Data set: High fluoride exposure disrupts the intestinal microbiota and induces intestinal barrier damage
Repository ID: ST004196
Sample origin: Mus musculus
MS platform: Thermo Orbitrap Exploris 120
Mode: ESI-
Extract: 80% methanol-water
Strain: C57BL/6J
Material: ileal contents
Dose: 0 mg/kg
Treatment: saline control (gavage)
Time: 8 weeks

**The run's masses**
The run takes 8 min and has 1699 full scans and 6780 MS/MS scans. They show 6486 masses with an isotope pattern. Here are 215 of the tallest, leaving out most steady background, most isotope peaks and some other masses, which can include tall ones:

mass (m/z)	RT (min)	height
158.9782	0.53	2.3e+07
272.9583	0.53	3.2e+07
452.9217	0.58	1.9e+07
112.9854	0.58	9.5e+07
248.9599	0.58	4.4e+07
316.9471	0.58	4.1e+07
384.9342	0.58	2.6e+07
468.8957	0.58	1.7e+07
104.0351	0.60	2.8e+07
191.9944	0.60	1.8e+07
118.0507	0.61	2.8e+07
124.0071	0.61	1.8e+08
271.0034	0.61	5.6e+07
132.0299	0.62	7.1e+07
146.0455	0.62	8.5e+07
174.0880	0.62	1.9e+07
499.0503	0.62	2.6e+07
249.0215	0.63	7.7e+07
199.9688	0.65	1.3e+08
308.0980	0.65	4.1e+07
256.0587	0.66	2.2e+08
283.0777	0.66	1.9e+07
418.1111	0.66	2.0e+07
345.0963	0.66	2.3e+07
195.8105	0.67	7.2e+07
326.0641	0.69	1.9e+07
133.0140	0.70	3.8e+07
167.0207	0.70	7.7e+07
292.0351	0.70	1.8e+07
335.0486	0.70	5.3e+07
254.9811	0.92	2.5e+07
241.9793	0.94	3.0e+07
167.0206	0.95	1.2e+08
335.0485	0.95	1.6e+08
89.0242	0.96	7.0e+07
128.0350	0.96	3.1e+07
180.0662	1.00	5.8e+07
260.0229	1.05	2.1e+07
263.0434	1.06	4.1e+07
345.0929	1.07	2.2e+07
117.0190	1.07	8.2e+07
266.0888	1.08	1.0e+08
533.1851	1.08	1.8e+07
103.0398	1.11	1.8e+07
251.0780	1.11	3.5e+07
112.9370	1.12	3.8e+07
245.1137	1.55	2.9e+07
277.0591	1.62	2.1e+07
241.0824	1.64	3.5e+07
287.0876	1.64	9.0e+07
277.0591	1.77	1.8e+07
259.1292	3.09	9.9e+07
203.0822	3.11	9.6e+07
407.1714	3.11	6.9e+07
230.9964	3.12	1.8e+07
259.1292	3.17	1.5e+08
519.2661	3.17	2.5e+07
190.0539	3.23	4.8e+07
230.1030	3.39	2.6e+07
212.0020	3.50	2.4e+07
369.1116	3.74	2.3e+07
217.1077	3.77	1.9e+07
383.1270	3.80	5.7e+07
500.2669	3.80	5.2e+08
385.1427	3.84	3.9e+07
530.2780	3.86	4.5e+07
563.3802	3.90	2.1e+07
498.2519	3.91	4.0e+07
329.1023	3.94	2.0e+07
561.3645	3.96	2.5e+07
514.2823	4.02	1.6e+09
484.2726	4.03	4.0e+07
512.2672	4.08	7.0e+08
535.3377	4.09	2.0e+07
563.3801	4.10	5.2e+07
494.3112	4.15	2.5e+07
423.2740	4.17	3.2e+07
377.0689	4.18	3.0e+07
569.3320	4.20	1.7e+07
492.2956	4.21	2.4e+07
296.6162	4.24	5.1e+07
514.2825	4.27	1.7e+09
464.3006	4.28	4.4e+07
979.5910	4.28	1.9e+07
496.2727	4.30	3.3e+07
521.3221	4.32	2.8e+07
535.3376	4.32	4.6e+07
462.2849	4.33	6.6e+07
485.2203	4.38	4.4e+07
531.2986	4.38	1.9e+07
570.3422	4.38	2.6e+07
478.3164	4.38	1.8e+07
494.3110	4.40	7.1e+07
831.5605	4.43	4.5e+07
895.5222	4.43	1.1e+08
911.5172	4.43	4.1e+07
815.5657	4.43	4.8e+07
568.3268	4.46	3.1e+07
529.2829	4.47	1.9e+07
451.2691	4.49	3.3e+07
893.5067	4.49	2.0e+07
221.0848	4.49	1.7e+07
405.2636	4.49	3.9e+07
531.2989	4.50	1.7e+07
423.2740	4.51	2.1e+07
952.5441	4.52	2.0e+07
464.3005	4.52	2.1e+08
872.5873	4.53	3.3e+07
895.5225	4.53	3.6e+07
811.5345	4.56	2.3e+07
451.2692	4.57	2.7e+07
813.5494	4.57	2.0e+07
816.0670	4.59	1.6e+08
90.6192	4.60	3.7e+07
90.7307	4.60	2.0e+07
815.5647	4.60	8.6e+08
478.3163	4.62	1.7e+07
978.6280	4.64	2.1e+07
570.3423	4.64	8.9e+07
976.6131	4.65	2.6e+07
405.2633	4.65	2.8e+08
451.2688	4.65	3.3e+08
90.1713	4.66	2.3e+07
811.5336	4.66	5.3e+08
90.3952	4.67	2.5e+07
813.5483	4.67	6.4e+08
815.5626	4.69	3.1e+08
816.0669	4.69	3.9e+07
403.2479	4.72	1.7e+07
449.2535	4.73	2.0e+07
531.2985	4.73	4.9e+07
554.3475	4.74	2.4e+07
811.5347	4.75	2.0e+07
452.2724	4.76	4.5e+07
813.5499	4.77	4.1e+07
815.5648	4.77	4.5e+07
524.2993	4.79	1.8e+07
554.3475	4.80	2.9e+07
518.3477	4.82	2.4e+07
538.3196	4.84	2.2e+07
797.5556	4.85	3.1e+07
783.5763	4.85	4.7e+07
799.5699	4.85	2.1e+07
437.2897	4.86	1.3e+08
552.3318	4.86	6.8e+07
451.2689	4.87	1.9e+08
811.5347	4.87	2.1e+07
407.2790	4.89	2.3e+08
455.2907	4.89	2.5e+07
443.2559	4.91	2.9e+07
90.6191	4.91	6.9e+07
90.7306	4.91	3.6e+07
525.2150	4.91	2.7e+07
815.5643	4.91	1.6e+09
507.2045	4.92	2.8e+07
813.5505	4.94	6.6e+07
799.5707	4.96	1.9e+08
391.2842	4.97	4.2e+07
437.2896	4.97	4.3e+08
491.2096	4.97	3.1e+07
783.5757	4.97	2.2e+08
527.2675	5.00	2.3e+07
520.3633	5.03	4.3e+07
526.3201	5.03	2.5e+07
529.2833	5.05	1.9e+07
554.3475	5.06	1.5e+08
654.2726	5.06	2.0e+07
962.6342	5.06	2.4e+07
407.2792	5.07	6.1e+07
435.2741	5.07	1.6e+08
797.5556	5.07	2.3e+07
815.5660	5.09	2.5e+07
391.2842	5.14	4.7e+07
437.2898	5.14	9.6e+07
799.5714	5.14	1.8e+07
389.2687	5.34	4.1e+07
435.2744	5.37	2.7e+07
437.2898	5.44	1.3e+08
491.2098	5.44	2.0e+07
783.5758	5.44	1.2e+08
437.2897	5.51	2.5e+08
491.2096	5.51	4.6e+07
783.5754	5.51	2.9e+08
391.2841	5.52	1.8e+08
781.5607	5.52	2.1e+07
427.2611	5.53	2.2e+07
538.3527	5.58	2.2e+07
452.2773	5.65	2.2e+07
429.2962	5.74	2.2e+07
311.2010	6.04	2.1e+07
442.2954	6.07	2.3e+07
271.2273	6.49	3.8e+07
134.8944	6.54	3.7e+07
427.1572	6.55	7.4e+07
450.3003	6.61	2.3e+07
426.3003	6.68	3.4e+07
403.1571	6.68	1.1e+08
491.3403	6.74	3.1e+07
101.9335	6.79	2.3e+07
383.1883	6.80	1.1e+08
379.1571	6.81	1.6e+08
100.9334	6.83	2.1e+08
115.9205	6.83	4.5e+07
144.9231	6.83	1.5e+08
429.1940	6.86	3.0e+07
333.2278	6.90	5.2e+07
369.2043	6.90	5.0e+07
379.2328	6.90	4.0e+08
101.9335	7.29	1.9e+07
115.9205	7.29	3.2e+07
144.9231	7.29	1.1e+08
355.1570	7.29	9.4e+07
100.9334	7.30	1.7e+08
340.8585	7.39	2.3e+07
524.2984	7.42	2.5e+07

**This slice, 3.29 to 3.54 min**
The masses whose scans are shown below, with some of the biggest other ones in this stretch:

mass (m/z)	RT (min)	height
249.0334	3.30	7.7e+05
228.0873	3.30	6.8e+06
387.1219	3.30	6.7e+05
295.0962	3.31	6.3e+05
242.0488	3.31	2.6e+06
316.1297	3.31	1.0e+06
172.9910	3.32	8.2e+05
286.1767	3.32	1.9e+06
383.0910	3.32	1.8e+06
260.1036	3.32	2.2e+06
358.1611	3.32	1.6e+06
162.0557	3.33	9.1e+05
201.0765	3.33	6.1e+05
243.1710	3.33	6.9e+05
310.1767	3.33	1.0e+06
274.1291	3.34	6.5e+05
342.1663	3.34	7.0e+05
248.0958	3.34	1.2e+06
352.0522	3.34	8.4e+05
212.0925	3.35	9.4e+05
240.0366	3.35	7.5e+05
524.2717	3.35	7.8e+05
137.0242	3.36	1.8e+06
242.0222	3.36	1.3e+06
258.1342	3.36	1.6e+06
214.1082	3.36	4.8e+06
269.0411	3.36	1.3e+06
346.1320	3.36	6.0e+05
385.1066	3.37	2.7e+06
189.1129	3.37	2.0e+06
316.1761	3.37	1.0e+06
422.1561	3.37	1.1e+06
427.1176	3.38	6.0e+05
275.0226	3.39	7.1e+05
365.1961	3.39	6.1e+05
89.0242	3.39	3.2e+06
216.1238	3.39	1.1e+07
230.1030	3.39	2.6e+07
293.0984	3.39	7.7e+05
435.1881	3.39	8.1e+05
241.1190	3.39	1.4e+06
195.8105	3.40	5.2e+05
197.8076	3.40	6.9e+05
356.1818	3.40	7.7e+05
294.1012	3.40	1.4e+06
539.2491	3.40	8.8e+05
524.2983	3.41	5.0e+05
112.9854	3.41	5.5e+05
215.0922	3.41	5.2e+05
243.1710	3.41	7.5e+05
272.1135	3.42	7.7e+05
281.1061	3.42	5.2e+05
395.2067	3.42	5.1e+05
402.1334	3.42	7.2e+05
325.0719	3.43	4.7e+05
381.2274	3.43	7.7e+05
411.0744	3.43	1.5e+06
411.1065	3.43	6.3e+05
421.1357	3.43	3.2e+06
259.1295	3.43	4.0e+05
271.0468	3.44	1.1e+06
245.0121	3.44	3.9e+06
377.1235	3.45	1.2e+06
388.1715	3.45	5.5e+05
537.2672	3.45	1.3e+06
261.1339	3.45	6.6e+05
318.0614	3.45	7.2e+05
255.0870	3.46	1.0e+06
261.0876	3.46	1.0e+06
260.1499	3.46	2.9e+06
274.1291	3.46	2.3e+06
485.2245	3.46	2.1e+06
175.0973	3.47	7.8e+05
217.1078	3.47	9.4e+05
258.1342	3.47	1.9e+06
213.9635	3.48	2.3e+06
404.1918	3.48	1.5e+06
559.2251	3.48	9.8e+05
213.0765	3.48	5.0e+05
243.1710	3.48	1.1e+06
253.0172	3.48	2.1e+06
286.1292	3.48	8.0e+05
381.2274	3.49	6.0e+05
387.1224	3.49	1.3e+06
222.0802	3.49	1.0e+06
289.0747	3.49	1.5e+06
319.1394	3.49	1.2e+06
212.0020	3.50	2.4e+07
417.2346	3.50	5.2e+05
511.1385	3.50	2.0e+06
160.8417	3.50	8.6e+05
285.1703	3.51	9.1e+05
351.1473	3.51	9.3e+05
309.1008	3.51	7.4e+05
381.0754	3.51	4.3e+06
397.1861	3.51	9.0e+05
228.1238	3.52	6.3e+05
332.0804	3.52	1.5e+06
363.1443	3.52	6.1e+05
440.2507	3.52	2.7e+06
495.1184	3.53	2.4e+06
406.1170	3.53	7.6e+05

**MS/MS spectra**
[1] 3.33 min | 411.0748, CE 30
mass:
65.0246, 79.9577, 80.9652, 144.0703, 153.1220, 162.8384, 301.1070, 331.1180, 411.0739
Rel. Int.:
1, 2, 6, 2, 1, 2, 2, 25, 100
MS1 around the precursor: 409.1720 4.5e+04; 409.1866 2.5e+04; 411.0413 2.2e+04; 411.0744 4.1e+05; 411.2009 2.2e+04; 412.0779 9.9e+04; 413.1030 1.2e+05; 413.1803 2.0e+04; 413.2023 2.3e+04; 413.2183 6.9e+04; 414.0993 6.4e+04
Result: Likely formula C18H20O9S ([M-H]-, ion C18H19O9S-). (p = 0.79).
Annotated peaks: 65.0246 CH5O3- | 80.9652 HO3S- | 301.1070 C17H17O5- | 331.1180 C18H19O6- | 411.0739 precursor

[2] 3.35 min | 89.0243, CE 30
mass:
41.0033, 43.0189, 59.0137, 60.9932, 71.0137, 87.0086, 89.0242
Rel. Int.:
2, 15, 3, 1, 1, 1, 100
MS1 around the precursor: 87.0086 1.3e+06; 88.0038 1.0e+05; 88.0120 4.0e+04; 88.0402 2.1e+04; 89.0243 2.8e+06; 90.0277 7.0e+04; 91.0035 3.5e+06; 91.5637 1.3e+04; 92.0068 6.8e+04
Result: Ion formula C3H5O3-; adduct and structure open. May be an in-source fragment. (p = 1.00).
Annotated peaks: 41.0033 C2HO- | 43.0189 C2H3O- | 59.0137 C2H3O2- | 60.9932 CHO3- | 71.0137 C3H3O2- | 89.0242 precursor

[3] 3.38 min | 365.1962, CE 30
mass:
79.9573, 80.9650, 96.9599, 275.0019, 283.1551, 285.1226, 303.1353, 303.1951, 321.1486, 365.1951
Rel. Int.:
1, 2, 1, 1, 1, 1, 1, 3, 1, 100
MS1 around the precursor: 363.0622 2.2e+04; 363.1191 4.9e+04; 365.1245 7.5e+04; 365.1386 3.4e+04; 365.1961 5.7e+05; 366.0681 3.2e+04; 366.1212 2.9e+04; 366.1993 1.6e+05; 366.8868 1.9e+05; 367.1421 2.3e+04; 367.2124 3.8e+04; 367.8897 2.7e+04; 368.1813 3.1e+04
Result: Best ion formula, uncertain: C20H29O6-. A better scan would help confirm this.

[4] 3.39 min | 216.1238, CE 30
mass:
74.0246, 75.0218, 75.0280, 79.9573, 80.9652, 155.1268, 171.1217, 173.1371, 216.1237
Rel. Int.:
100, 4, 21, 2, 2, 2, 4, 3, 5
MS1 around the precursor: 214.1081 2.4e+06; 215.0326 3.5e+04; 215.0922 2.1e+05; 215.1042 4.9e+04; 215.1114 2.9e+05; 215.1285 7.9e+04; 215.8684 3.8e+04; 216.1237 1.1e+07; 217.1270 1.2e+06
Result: Ion formula C10H18NO4-; adduct and structure open. (p = 1.00). Likely class: Carboxylic acids and derivatives.
Annotated peaks: 74.0246 C2H4NO2- | 216.1237 precursor

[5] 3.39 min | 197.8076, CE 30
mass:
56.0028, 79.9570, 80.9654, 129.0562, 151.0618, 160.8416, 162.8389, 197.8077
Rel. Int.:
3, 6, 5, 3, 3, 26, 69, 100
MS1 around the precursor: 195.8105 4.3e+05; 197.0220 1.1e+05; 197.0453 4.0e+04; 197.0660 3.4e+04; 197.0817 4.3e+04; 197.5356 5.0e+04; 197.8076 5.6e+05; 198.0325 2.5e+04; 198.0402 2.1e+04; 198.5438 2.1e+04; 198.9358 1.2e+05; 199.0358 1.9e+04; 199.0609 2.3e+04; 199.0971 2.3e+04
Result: Reads as inorganic or metal-containing ion. (p = 0.80)

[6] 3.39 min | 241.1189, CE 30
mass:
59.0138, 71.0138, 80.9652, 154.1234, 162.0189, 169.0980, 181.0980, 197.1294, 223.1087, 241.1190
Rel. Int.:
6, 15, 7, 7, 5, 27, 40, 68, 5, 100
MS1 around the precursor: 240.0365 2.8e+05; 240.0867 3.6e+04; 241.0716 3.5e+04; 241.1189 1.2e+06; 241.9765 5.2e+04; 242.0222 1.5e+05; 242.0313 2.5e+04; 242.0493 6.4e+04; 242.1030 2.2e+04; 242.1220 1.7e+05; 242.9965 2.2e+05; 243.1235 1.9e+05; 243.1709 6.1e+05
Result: Ion formula C11H17N2O4-; adduct and structure open. May be an in-source fragment. (p = 1.00).
Annotated peaks: 59.0138 C2H3O2- | 71.0138 C3H3O2- | 154.1234 C9H16NO- | 169.0980 C8H13N2O2- | 181.0980 C9H13N2O2- | 197.1294 C10H17N2O2- | 223.1087 C11H15N2O3- | 241.1190 precursor

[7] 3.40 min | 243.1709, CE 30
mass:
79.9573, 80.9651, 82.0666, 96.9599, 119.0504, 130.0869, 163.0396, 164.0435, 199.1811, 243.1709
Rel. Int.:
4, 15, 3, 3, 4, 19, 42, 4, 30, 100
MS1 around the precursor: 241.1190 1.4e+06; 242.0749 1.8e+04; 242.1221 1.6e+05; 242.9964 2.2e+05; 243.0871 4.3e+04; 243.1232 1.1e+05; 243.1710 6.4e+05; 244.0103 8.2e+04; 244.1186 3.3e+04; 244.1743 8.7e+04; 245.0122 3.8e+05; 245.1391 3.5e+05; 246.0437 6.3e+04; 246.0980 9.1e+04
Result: Likely formula C12H24N2O3 ([M-H]-, ion C12H23N2O3-).

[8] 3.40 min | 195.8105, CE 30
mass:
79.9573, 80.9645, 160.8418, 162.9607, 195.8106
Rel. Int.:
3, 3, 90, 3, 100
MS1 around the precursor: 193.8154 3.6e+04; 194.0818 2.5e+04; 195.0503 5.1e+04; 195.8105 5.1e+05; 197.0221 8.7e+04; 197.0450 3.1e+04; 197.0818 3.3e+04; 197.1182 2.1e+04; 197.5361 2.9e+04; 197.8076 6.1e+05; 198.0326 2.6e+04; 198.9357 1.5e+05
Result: Reads as inorganic or metal-containing ion. (p = 0.80)

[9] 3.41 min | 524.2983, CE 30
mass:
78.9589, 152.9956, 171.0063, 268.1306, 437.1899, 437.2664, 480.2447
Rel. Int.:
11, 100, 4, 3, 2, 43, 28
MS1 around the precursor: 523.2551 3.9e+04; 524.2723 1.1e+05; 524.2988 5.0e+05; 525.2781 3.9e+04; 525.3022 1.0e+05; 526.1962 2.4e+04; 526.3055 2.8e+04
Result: [M-H]- of LPS 18:0, C24H48NO9P; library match, given at the level the spectrum supports. Belongs to lysophosphatidylserine.
Annotated peaks: 78.9589 O3P- | 152.9956 C3H6O5P- | 171.0063 C3H8O6P- | 437.2664 C21H42O7P-

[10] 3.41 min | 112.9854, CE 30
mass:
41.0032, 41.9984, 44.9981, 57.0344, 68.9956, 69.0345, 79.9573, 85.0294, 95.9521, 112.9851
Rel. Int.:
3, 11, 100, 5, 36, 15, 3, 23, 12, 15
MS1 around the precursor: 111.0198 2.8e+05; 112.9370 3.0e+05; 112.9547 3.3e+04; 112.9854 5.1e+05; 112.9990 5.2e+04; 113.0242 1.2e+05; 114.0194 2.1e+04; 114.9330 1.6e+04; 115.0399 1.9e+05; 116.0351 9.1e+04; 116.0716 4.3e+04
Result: Likely formula C2HF3O2 ([M-H]-, ion C2F3O2-). The spectrum may be mixed.

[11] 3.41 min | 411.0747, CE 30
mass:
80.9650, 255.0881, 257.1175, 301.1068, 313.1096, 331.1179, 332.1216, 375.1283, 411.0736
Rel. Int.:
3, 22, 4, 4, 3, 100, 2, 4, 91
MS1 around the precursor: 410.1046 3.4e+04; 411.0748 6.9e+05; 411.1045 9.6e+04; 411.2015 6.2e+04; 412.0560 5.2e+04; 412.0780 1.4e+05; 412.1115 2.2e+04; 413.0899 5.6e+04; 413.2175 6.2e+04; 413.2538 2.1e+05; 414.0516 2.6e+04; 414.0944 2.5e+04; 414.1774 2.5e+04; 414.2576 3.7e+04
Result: Likely formula C18H20O9S ([M-H]-, ion C18H19O9S-). (p = 0.86).
Chance of each structure for C18H20O9S [M-H]-: COc1ccc(C2Oc3cc(OS(=O)(=O)O)cc(OC)c3CC2O)cc1OC, p=0.08 | O=C(O)CCc1ccc(OS(=O)(=O)O)c(-c2cc(CC(O)CO)ccc2O)c1 (in silico), p=0.05 | O=S(=O)(O)Oc1cc(C2Oc3c(O)cc(CCCO)cc3C2CO)ccc1O (in silico), p=0.03 | something else, p=0.84
Annotated peaks: 301.1068 C17H17O5- | 331.1179 C18H19O6- | 411.0736 precursor

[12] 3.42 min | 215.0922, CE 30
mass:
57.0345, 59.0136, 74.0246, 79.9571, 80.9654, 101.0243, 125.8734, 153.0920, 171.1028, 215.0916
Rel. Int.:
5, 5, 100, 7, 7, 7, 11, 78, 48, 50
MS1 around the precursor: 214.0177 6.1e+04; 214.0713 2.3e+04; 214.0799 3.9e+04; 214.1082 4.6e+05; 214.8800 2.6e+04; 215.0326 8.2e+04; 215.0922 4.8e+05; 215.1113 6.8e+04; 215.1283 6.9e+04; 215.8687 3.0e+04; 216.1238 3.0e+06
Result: Likely formula C10H16O5 ([M-H]-, ion C10H15O5-). (p = 0.87).
Annotated peaks: 57.0345 C3H5O- | 59.0136 C2H3O2- | 101.0243 C4H5O3- | 153.0920 C9H13O2- | 171.1028 C9H15O3- | 215.0916 precursor

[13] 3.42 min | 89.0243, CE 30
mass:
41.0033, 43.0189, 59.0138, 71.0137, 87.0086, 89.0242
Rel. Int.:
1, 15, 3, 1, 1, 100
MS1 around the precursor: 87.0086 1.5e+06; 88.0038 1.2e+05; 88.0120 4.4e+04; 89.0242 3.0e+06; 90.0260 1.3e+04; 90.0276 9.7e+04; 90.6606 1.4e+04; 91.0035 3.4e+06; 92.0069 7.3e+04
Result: Ion formula C3H5O3-; adduct and structure open. (p = 1.00).
Annotated peaks: 41.0033 C2HO- | 43.0189 C2H3O- | 59.0138 C2H3O2- | 71.0137 C3H3O2- | 89.0242 precursor

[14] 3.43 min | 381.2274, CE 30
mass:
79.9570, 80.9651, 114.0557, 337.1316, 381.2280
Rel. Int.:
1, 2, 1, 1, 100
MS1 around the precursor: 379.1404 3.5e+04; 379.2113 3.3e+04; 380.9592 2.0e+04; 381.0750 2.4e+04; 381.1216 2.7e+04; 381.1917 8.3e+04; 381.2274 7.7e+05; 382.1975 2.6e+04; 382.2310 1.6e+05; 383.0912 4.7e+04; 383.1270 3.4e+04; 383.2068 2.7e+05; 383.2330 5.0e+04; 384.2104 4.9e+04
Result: Best ion formula, uncertain: C21H33O6-.

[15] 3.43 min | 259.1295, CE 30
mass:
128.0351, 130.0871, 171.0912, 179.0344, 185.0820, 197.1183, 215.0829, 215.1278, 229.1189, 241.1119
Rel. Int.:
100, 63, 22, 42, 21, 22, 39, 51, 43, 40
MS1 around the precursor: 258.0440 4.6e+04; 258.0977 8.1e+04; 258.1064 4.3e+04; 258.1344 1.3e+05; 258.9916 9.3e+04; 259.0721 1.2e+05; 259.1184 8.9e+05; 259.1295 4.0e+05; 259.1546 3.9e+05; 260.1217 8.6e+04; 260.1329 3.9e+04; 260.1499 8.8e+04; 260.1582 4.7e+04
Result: Best ion formula, uncertain: C11H19N2O5-. (p = 0.61) Likely class: Carboxylic acids and derivatives. The spectrum may be mixed.
Chance of each structure for C11H20N2O5 [M-H]-: gamma-Glu-Ile, CCC(C)C(NC(=O)CCC(N)C(=O)O)C(=O)O, p=0.15 | gamma-Glutamylleucine, CC(C)CC(NC(=O)CCC(N)C(=O)O)C(=O)O, p=0.05 | something else, p=0.80
Annotated peaks: 128.0351 C5H6NO3- | 130.0871 C6H12NO2- | 185.0820 C9H13O4- | 229.1189 C10H17N2O4-

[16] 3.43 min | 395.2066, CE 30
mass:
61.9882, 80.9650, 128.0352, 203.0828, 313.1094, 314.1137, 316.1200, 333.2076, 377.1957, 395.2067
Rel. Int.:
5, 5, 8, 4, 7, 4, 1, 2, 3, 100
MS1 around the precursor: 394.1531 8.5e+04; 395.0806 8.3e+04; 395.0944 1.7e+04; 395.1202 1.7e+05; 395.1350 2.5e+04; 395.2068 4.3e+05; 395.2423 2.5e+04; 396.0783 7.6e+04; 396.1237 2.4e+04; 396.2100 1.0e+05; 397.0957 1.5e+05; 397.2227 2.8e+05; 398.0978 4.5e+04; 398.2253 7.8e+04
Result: Best ion formula, uncertain: C21H31O7-.

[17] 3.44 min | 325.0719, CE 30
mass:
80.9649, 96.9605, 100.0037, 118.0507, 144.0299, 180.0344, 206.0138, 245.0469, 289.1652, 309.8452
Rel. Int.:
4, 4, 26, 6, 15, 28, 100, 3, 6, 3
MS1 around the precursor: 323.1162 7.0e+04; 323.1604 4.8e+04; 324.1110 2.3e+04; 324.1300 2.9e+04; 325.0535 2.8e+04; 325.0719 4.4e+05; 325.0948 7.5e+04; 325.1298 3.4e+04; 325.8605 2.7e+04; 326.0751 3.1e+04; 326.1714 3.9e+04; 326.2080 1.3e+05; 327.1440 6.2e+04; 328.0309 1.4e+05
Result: [M-H]- of C11H14N6O4S; a weak lead is CSc1nc(NC(=O)NC(C(=O)O)C(C)O)c2[nH]cnc2n1 or something close to it. (p = 0.51). Likely class: Carboxylic acids and derivatives.
Chance of each structure for C11H14N6O4S [M-H]-: CSc1nc(NC(=O)NC(C(=O)O)C(C)O)c2[nH]cnc2n1, p=0.40 | something else, p=0.60
Annotated peaks: 80.9649 HO3S- | 96.9605 HO4S- | 100.0037 C3H2NO3- | 118.0507 C4H8NO3- | 144.0299 C5H6NO4- | 180.0344 C6H6N5S- | 206.0138 C7H4N5OS-

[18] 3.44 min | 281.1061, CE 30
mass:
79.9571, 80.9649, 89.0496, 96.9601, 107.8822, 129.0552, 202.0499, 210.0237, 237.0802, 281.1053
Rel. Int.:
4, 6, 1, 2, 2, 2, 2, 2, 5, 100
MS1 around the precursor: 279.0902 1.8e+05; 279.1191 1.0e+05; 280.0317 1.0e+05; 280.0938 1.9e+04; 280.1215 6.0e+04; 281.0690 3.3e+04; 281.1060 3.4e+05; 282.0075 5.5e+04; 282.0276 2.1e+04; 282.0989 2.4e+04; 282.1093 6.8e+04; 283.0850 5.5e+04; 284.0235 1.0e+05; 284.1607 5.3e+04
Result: Ion formula C11H21O6S-; adduct and structure open. A better scan would help confirm this. (p = 0.94).
Annotated peaks: 80.9649 HO3S- | 96.9601 HO4S- | 129.0552 C6H9O3- | 237.0802 C9H17O5S- | 281.1053 precursor

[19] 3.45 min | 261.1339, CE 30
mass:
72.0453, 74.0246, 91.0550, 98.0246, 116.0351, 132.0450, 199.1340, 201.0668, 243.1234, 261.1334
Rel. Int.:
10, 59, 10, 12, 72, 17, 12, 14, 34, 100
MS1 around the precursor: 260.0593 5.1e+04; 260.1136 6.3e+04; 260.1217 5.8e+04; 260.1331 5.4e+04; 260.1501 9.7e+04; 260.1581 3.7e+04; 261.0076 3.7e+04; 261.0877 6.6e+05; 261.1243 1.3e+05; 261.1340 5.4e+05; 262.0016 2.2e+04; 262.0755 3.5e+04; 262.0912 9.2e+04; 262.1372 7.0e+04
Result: Ion formula C12H21O6-; adduct and structure open. Some main peaks are unassigned, so the spectrum may be mixed. The spectrum may be mixed.

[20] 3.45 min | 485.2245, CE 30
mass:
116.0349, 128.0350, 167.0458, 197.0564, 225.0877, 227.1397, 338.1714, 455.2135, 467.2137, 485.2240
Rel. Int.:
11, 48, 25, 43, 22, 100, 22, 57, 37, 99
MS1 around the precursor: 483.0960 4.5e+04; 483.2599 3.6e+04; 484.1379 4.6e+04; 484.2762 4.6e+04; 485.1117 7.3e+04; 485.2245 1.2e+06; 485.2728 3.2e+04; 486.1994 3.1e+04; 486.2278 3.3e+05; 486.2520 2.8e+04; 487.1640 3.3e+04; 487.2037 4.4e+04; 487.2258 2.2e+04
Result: Likely formula C21H34N4O9 ([M-H]-, ion C21H33N4O9-). (p = 0.99).
Annotated peaks: 116.0349 C4H6NO3- | 128.0350 C5H6NO3- | 167.0458 C7H7N2O3- | 197.0564 C8H9N2O4- | 225.0877 C10H13N2O4- | 227.1397 C11H19N2O3- | 338.1714 C16H24N3O5- | 455.2135 C20H31N4O8- | 467.2137 C21H31N4O8- | 485.2240 precursor

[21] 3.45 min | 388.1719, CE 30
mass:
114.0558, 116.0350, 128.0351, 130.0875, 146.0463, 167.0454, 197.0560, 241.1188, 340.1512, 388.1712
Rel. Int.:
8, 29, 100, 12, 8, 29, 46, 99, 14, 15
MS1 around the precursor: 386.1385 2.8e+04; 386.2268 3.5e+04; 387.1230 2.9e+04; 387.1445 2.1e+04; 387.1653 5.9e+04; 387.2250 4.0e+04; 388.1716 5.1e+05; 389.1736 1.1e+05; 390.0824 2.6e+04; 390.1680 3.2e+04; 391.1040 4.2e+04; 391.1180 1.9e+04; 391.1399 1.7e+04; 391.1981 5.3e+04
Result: Likely formula C16H27N3O8 ([M-H]-, ion C16H26N3O8-). (p = 0.99). Likely class: Polypeptides.
Annotated peaks: 114.0558 C5H8NO2- | 116.0350 C4H6NO3- | 128.0351 C5H6NO3- | 130.0875 C6H12NO2- | 146.0463 C5H8NO4- | 167.0454 C7H7N2O3- | 197.0560 C8H9N2O4- | 241.1188 C11H17N2O4- | 340.1512 C15H22N3O6- | 388.1712 precursor

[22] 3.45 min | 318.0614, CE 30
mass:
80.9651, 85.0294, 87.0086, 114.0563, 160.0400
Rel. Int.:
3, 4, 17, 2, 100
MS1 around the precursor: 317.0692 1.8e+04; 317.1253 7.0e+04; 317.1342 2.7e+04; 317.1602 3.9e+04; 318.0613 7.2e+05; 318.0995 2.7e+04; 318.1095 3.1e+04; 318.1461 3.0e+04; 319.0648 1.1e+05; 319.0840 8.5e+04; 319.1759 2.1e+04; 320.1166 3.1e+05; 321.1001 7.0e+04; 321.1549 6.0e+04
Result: Best ion formula, uncertain: C15H12NO7-. (p = 0.74).
Annotated peaks: 87.0086 C3H3O3- | 160.0400 C9H6NO2-

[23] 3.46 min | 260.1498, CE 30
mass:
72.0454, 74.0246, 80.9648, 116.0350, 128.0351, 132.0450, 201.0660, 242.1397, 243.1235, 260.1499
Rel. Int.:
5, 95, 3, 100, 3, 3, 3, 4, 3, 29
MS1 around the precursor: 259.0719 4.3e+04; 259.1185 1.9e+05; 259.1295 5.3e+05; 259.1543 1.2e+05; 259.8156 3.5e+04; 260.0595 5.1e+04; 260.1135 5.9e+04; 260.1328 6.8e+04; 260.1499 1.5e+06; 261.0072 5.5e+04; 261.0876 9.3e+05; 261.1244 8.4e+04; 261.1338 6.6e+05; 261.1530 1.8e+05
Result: Likely formula C12H23NO5 ([M-H]-, ion C12H22NO5-). (p = 0.99). Likely class: Carboxylic acids and derivatives.
Annotated peaks: 72.0454 C3H6NO- | 74.0246 C2H4NO2- | 116.0350 C4H6NO3- | 260.1499 precursor

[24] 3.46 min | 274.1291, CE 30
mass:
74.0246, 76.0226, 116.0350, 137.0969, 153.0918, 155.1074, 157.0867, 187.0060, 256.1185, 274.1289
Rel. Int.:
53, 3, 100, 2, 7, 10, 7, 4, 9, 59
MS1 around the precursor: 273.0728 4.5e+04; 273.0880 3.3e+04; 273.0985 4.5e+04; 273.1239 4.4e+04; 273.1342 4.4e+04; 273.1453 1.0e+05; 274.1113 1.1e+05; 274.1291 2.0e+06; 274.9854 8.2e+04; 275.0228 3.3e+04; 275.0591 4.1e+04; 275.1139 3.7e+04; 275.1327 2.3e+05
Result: Ion formula C12H20NO6-; adduct and structure open. (p = 1.00). Likely class: Carboxylic acids and derivatives.
Annotated peaks: 74.0246 C2H4NO2- | 116.0350 C4H6NO3- | 153.0918 C9H13O2- | 155.1074 C9H15O2- | 157.0867 C8H13O3- | 256.1185 C12H18NO5- | 274.1289 precursor

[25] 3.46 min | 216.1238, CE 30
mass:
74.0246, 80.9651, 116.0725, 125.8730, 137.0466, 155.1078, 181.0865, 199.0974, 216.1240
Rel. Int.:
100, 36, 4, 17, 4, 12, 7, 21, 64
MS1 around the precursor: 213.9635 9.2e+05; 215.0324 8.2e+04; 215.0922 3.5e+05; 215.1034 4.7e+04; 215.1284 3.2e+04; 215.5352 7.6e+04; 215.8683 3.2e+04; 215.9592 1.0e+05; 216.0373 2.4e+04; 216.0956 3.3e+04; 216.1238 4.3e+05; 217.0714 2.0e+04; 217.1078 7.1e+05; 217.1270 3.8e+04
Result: Ion formula C10H18NO4-; adduct and structure open. (p = 1.00). Likely class: Carboxylic acids and derivatives.
Annotated peaks: 74.0246 C2H4NO2- | 155.1078 C9H15O2- | 181.0865 C10H13O3- | 199.0974 C10H15O4- | 216.1240 precursor

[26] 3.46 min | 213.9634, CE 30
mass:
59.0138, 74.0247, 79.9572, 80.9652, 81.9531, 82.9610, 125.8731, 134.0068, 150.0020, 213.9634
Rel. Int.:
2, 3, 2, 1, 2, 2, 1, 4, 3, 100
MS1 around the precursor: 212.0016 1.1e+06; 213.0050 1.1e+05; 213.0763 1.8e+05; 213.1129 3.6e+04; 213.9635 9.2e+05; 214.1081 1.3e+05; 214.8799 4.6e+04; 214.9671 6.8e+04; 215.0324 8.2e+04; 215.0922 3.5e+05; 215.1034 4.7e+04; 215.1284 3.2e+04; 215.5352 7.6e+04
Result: Likely formula C7H5NO3S2 ([M-H]-, ion C7H4NO3S2-).

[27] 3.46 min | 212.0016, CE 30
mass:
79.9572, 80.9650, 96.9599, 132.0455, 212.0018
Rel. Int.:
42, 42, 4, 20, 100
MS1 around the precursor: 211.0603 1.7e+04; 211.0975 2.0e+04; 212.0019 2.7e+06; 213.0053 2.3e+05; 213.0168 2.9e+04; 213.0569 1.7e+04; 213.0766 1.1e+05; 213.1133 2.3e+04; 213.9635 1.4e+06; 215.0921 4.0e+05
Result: [M-H]- of C8H7NO4S; best candidate, uncertain: Indoxyl sulfate, O=S(=O)(O)Oc1c[nH]c2ccccc12. (p = 0.65). Likely class: Organic sulfuric acids and derivatives.
Chance of each structure for C8H7NO4S [M-H]-: Indoxyl sulfate, O=S(=O)(O)Oc1c[nH]c2ccccc12, p=0.65 | O=S(=O)(O)Oc1ccc2[nH]ccc2c1 (in silico), p=0.03 | something else, p=0.32
Annotated peaks: 80.9650 HO3S- | 96.9599 HO4S- | 132.0455 C8H6NO- | 212.0018 precursor

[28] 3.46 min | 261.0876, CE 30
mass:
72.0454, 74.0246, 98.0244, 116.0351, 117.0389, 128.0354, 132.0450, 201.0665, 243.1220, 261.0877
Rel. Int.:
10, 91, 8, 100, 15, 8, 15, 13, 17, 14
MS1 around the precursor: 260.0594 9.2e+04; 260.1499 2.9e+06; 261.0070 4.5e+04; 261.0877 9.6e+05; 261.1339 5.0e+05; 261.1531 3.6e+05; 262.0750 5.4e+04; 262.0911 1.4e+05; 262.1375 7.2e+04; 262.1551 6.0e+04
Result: Ion formula C13H13N2O4-; adduct and structure open. (p = 1.00).
Annotated peaks: 72.0454 C3H6NO- | 74.0246 C2H4NO2- | 98.0244 C4H4NO2- | 116.0351 C4H6NO3- | 128.0354 C5H6NO3- | 132.0450 C8H6NO- | 201.0665 C11H9N2O2- | 261.0877 precursor

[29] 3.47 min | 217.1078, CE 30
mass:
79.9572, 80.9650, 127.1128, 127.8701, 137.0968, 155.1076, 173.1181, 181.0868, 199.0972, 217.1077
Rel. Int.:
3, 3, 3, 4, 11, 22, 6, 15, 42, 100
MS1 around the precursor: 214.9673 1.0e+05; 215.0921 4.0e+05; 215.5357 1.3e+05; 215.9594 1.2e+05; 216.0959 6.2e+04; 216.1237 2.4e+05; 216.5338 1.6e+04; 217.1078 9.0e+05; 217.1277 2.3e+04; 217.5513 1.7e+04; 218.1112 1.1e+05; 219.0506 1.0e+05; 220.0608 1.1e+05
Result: Ion formula C10H17O5-; adduct and structure open. (p = 1.00).
Annotated peaks: 127.1128 C8H15O- | 137.0968 C9H13O- | 155.1076 C9H15O2- | 173.1181 C9H17O3- | 181.0868 C10H13O3- | 199.0972 C10H15O4- | 217.1077 precursor

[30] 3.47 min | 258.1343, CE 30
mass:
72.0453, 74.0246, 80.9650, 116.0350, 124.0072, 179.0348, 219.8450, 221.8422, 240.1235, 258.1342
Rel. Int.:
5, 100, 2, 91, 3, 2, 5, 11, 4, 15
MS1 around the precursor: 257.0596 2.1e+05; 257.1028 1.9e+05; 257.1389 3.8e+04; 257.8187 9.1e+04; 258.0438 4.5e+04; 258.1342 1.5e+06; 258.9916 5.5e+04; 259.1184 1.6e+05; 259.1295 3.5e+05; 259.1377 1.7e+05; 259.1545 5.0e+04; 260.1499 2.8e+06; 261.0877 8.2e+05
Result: Likely formula C12H21NO5 ([M-H]-, ion C12H20NO5-). (p = 0.99). Likely class: Carboxylic acids and derivatives.
Annotated peaks: 72.0453 C3H6NO- | 74.0246 C2H4NO2- | 116.0350 C4H6NO3- | 258.1342 precursor

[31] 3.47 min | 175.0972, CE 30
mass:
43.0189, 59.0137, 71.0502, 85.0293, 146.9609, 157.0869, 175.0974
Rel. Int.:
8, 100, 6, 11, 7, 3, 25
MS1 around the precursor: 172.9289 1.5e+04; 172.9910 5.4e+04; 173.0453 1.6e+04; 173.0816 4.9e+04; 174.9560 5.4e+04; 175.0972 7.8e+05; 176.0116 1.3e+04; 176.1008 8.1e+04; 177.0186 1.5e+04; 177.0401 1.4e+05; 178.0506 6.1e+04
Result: Likely formula C8H16O4 ([M-H]-, ion C8H15O4-). (p = 0.93).
Annotated peaks: 43.0189 C2H3O- | 59.0137 C2H3O2- | 71.0502 C4H7O- | 85.0293 C4H5O2- | 175.0974 precursor

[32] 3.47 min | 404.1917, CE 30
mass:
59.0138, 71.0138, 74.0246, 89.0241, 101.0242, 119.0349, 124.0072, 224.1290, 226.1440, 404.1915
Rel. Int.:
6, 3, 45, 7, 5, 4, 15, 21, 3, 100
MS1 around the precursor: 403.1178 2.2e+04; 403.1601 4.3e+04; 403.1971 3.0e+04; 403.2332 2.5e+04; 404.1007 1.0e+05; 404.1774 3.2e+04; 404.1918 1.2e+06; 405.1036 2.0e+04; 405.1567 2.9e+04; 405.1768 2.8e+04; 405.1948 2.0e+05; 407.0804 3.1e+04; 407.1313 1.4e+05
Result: Likely formula C18H31NO9 ([M-H]-, ion C18H30NO9-). (p = 0.97).
Annotated peaks: 59.0138 C2H3O2- | 71.0138 C3H3O2- | 74.0246 C2H4NO2- | 89.0241 C3H5O3- | 101.0242 C4H5O3- | 119.0349 C4H7O4- | 224.1290 C12H18NO3- | 226.1440 C12H20NO3- | 404.1915 precursor

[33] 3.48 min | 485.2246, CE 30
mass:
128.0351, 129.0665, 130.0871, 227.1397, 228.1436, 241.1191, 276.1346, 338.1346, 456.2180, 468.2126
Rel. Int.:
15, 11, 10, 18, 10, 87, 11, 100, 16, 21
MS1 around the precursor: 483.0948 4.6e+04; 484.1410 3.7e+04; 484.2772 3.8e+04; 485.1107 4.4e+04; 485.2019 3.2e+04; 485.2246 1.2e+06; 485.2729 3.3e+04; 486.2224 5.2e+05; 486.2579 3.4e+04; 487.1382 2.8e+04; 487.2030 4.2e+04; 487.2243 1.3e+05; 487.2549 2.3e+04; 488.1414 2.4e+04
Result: Likely formula C21H34N4O9 ([M-H]-, ion C21H33N4O9-). A better scan would help confirm this. (p = 0.93).
Annotated peaks: 128.0351 C5H6NO3- | 129.0665 C5H9N2O2- | 130.0871 C6H12NO2- | 227.1397 C11H19N2O3- | 241.1191 C11H17N2O4- | 276.1346 C14H18N3O3- | 338.1346 C15H20N3O6-

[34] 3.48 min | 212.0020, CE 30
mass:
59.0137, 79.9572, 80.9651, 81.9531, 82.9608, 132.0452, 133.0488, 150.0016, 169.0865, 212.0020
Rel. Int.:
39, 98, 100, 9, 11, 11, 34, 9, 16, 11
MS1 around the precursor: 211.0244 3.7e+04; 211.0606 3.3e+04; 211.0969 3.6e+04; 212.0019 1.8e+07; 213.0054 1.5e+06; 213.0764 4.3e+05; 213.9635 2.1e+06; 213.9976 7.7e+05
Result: [M-H]- of C8H7NO4S, probably Indoxyl sulfate, O=S(=O)(O)Oc1c[nH]c2ccccc12. (p = 0.84). Likely class: Organic sulfuric acids and derivatives.
Chance of each structure for C8H7NO4S [M-H]-: Indoxyl sulfate, O=S(=O)(O)Oc1c[nH]c2ccccc12, p=0.84 | something else, p=0.16
Annotated peaks: 59.0137 C2H3O2- | 80.9651 HO3S- | 132.0452 C8H6NO- (*Oc1c[nH]c2ccccc12) | 150.0016 C7H4NOS- | 212.0020 precursor

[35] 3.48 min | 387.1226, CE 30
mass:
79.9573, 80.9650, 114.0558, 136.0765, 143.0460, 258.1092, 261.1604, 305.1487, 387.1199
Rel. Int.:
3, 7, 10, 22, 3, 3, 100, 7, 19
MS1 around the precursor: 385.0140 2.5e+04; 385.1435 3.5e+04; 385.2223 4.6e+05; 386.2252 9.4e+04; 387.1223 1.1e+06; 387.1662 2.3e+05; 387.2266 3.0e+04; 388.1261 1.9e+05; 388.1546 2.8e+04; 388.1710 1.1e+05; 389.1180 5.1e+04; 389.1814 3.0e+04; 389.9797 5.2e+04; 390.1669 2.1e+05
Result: Best ion formula, uncertain: C16H23N2O7S-. (p = 0.71).
Annotated peaks: 80.9650 HO3S- | 114.0558 C5H8NO2- | 136.0765 C8H10NO- | 261.1604 C15H21N2O2- | 387.1199 precursor

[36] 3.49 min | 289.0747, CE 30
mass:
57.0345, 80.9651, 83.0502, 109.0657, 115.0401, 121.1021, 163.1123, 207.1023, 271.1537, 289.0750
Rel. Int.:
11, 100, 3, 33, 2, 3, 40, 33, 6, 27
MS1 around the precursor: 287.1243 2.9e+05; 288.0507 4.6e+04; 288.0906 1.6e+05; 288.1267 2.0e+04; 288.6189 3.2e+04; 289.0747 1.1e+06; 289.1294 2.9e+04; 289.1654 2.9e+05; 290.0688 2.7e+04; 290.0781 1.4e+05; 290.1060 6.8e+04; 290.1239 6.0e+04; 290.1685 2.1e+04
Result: Best ion formula, uncertain: C12H17O6S-. (p = 0.51).
Annotated peaks: 57.0345 C3H5O- | 80.9651 HO3S- | 109.0657 C7H9O- | 163.1123 C11H15O- | 207.1023 C12H15O3- | 289.0750 precursor

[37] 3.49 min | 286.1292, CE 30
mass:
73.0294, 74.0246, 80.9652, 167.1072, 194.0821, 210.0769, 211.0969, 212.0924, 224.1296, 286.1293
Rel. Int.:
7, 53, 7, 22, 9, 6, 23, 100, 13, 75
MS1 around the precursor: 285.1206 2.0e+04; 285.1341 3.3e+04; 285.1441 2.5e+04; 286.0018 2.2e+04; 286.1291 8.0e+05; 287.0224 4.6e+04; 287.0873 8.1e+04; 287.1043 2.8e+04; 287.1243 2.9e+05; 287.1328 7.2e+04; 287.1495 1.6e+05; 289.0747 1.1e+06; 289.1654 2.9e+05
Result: Ion formula C13H20NO6-; adduct and structure open. (p = 1.00). Likely class: Carboxylic acids and derivatives.
Annotated peaks: 73.0294 C3H5O2- | 74.0246 C2H4NO2- | 167.1072 C10H15O2- | 194.0821 C10H12NO3- | 210.0769 C10H12NO4- | 211.0969 C11H15O4- | 212.0924 C10H14NO4- | 224.1296 C12H18NO3- | 286.1293 precursor

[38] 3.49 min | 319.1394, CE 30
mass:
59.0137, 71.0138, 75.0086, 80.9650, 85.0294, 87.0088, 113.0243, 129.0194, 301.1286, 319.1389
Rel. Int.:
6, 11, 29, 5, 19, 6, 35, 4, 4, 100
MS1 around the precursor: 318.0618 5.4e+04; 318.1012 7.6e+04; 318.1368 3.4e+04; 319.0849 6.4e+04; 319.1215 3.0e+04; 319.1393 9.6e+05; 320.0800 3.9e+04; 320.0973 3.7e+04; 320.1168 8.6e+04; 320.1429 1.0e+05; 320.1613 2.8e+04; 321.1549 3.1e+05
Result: Likely formula C14H24O8 ([M-H]-, ion C14H23O8-). (p = 0.98).
Annotated peaks: 59.0137 C2H3O2- | 71.0138 C3H3O2- | 75.0086 C2H3O3- | 85.0294 C4H5O2- | 87.0088 C3H3O3- | 113.0243 C5H5O3- | 129.0194 C5H5O4- | 301.1286 C14H21O7- | 319.1389 precursor

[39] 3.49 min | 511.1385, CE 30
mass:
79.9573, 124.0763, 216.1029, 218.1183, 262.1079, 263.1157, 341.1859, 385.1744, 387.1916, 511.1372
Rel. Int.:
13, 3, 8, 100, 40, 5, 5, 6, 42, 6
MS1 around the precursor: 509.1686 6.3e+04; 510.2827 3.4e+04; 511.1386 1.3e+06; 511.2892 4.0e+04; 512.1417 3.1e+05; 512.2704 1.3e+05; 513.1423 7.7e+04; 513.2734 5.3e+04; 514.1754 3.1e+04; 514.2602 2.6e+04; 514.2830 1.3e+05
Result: Formula candidates: C22H27N2O10S- 0.67. If right, neutral C22H28N2O10S, [M-H]-. Assuming C22H27N2O10S-: peaks explained: 387.1916 C21H27N2O5-, 341.1859 C20H25N2O3-, 262.1079 C14H16NO4-, 218.1183 C13H16NO2-, 216.1029 C13H14NO2-.

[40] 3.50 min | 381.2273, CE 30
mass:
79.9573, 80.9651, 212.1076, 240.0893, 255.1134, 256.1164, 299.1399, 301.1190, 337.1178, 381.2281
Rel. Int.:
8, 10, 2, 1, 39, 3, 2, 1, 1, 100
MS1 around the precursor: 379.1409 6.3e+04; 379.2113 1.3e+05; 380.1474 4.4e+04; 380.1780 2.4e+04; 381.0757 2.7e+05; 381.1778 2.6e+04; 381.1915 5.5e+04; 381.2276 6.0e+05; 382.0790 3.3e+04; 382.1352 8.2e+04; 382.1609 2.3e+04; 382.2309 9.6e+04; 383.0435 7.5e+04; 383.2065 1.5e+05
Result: Best ion formula, uncertain: C21H33O6-. Another ion of the same compound would help confirm this.

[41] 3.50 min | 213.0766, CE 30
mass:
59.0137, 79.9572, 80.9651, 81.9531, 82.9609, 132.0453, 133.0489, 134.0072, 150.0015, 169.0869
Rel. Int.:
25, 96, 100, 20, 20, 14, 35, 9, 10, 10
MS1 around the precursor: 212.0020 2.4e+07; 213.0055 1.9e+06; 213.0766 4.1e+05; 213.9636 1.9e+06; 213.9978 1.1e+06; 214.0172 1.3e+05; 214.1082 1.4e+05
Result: Ion formula C10H13O5-; adduct and structure open. A better scan would help confirm this. The spectrum may be mixed.

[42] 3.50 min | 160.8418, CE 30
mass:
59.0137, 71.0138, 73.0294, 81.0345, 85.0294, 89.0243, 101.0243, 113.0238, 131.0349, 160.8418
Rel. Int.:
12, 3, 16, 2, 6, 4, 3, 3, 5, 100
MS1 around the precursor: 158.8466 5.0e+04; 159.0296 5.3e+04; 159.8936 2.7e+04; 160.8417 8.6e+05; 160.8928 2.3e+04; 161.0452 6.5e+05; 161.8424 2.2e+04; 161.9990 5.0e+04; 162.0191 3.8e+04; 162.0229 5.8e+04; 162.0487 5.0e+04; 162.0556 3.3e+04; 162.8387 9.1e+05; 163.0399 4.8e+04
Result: Unknown.

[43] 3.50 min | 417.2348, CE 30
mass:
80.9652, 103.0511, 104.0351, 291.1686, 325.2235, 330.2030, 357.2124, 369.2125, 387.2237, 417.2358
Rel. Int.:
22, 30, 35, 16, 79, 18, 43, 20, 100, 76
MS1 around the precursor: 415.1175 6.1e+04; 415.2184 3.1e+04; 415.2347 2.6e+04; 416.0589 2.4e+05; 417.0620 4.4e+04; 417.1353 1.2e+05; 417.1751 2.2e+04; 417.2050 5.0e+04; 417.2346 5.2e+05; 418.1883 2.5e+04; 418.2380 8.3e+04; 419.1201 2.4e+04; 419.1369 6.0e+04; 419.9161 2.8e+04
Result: Best ion formula, uncertain: C18H33N4O7-. (p = 0.58).
Annotated peaks: 103.0511 C3H7N2O2- | 104.0351 C3H6NO3- | 325.2235 C16H29N4O3- | 330.2030 C15H28N3O5- | 369.2125 C17H29N4O5- | 387.2237 C17H31N4O6- | 417.2358 precursor

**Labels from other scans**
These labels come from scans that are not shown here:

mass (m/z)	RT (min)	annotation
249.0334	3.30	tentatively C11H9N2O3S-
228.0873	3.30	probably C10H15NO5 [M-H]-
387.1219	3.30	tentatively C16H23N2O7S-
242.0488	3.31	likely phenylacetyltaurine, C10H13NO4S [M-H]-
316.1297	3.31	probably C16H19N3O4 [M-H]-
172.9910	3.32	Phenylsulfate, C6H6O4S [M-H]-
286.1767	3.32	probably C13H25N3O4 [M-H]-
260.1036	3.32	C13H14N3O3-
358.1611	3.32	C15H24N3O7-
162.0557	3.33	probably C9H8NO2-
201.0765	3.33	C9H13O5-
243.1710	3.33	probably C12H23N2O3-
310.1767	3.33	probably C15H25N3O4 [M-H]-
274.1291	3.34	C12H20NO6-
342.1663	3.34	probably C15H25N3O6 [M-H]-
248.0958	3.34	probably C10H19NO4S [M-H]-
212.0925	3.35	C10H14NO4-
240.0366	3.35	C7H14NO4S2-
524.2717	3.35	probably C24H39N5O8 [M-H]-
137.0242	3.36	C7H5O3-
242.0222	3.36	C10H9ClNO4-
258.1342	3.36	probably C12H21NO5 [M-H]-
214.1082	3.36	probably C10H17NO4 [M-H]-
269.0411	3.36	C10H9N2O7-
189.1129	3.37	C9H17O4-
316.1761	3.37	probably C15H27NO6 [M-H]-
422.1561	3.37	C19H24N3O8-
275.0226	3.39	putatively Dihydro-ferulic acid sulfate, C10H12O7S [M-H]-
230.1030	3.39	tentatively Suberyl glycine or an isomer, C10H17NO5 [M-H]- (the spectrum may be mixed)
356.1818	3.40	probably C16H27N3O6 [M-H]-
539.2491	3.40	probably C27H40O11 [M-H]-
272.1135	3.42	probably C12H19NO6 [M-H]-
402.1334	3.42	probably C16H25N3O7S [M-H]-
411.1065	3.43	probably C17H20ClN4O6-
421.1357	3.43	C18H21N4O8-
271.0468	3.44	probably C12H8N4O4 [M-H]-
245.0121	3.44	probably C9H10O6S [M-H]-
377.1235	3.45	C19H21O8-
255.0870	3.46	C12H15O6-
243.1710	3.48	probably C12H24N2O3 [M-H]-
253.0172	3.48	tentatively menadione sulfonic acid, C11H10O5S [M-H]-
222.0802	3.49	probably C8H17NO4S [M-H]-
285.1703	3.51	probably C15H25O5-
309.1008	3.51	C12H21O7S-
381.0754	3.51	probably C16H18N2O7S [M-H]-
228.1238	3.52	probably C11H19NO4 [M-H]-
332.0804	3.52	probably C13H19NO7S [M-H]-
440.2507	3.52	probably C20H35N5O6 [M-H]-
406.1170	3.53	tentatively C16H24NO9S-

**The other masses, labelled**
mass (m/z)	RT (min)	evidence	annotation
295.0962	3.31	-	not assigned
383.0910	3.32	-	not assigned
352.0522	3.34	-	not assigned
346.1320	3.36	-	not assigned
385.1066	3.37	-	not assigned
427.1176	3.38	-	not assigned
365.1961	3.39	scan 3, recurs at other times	tentatively C20H29O6- (perhaps background, or a peak's tail)
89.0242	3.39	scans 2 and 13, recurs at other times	C3H5O3- (perhaps background, or a peak's tail)
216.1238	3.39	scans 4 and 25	C10H18NO4-
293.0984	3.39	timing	probably [M+NO3]- of the molecule that gives 230.1030 (tentatively Suberyl glycine or an isomer)
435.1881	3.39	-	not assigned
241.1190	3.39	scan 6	C11H17N2O4-
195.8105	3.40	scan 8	probably an inorganic or metal-containing ion
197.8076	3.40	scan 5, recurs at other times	probably an inorganic or metal-containing ion (perhaps background, or a peak's tail)
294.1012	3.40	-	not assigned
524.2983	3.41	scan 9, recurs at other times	putatively LPS 18:0, C24H48NO9P [M-H]- (perhaps background, or a peak's tail)
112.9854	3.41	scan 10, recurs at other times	probably C2HF3O2 [M-H]- (the spectrum may be mixed) (perhaps background, or a peak's tail)
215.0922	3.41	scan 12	probably C10H16O5 [M-H]-
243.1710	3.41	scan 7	probably C12H24N2O3 [M-H]-
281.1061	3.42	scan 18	probably C11H21O6S-
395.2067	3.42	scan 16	tentatively C21H31O7-
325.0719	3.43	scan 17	tentatively CSc1nc(NC(=O)NC(C(=O)O)C(C)O)c2[nH]cnc2n1 or an isomer, C11H14N6O4S [M-H]-
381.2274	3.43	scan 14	tentatively C21H33O6-
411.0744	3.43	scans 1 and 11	probably C18H20O9S [M-H]-
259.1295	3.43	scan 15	tentatively C11H19N2O5- (the spectrum may be mixed)
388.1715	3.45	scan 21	probably C16H27N3O8 [M-H]-
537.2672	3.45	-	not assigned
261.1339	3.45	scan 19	probably C12H21O6- (the spectrum may be mixed)
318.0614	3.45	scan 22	tentatively C15H12NO7-
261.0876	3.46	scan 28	C13H13N2O4-
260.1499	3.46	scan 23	probably C12H23NO5 [M-H]-
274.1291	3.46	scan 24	C12H20NO6-
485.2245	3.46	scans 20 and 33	probably C21H34N4O9 [M-H]-
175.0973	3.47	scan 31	probably C8H16O4 [M-H]-
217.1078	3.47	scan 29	C10H17O5-
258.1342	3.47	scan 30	probably C12H21NO5 [M-H]-
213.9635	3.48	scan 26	probably C7H5NO3S2 [M-H]-
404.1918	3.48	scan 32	probably C18H31NO9 [M-H]-
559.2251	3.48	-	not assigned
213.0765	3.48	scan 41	probably C10H13O5- (the spectrum may be mixed)
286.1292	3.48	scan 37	C13H20NO6-
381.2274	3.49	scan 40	tentatively C21H33O6-
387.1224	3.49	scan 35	tentatively C16H23N2O7S-
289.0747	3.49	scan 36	tentatively C12H17O6S-
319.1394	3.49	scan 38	probably C14H24O8 [M-H]-
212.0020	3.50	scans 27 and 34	likely Indoxyl sulfate, C8H7NO4S [M-H]-
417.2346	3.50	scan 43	tentatively C18H33N4O7-
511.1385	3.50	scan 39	not assigned
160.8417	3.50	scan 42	not assigned
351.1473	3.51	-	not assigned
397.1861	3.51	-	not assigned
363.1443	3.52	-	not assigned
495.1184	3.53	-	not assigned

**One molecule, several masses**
- At 3.39 min, 2 masses probably come from one molecule, tentatively Suberyl glycine or an isomer (C10H17NO5): 230.1030 [M-H]- and 293.0984 [M+NO3]-.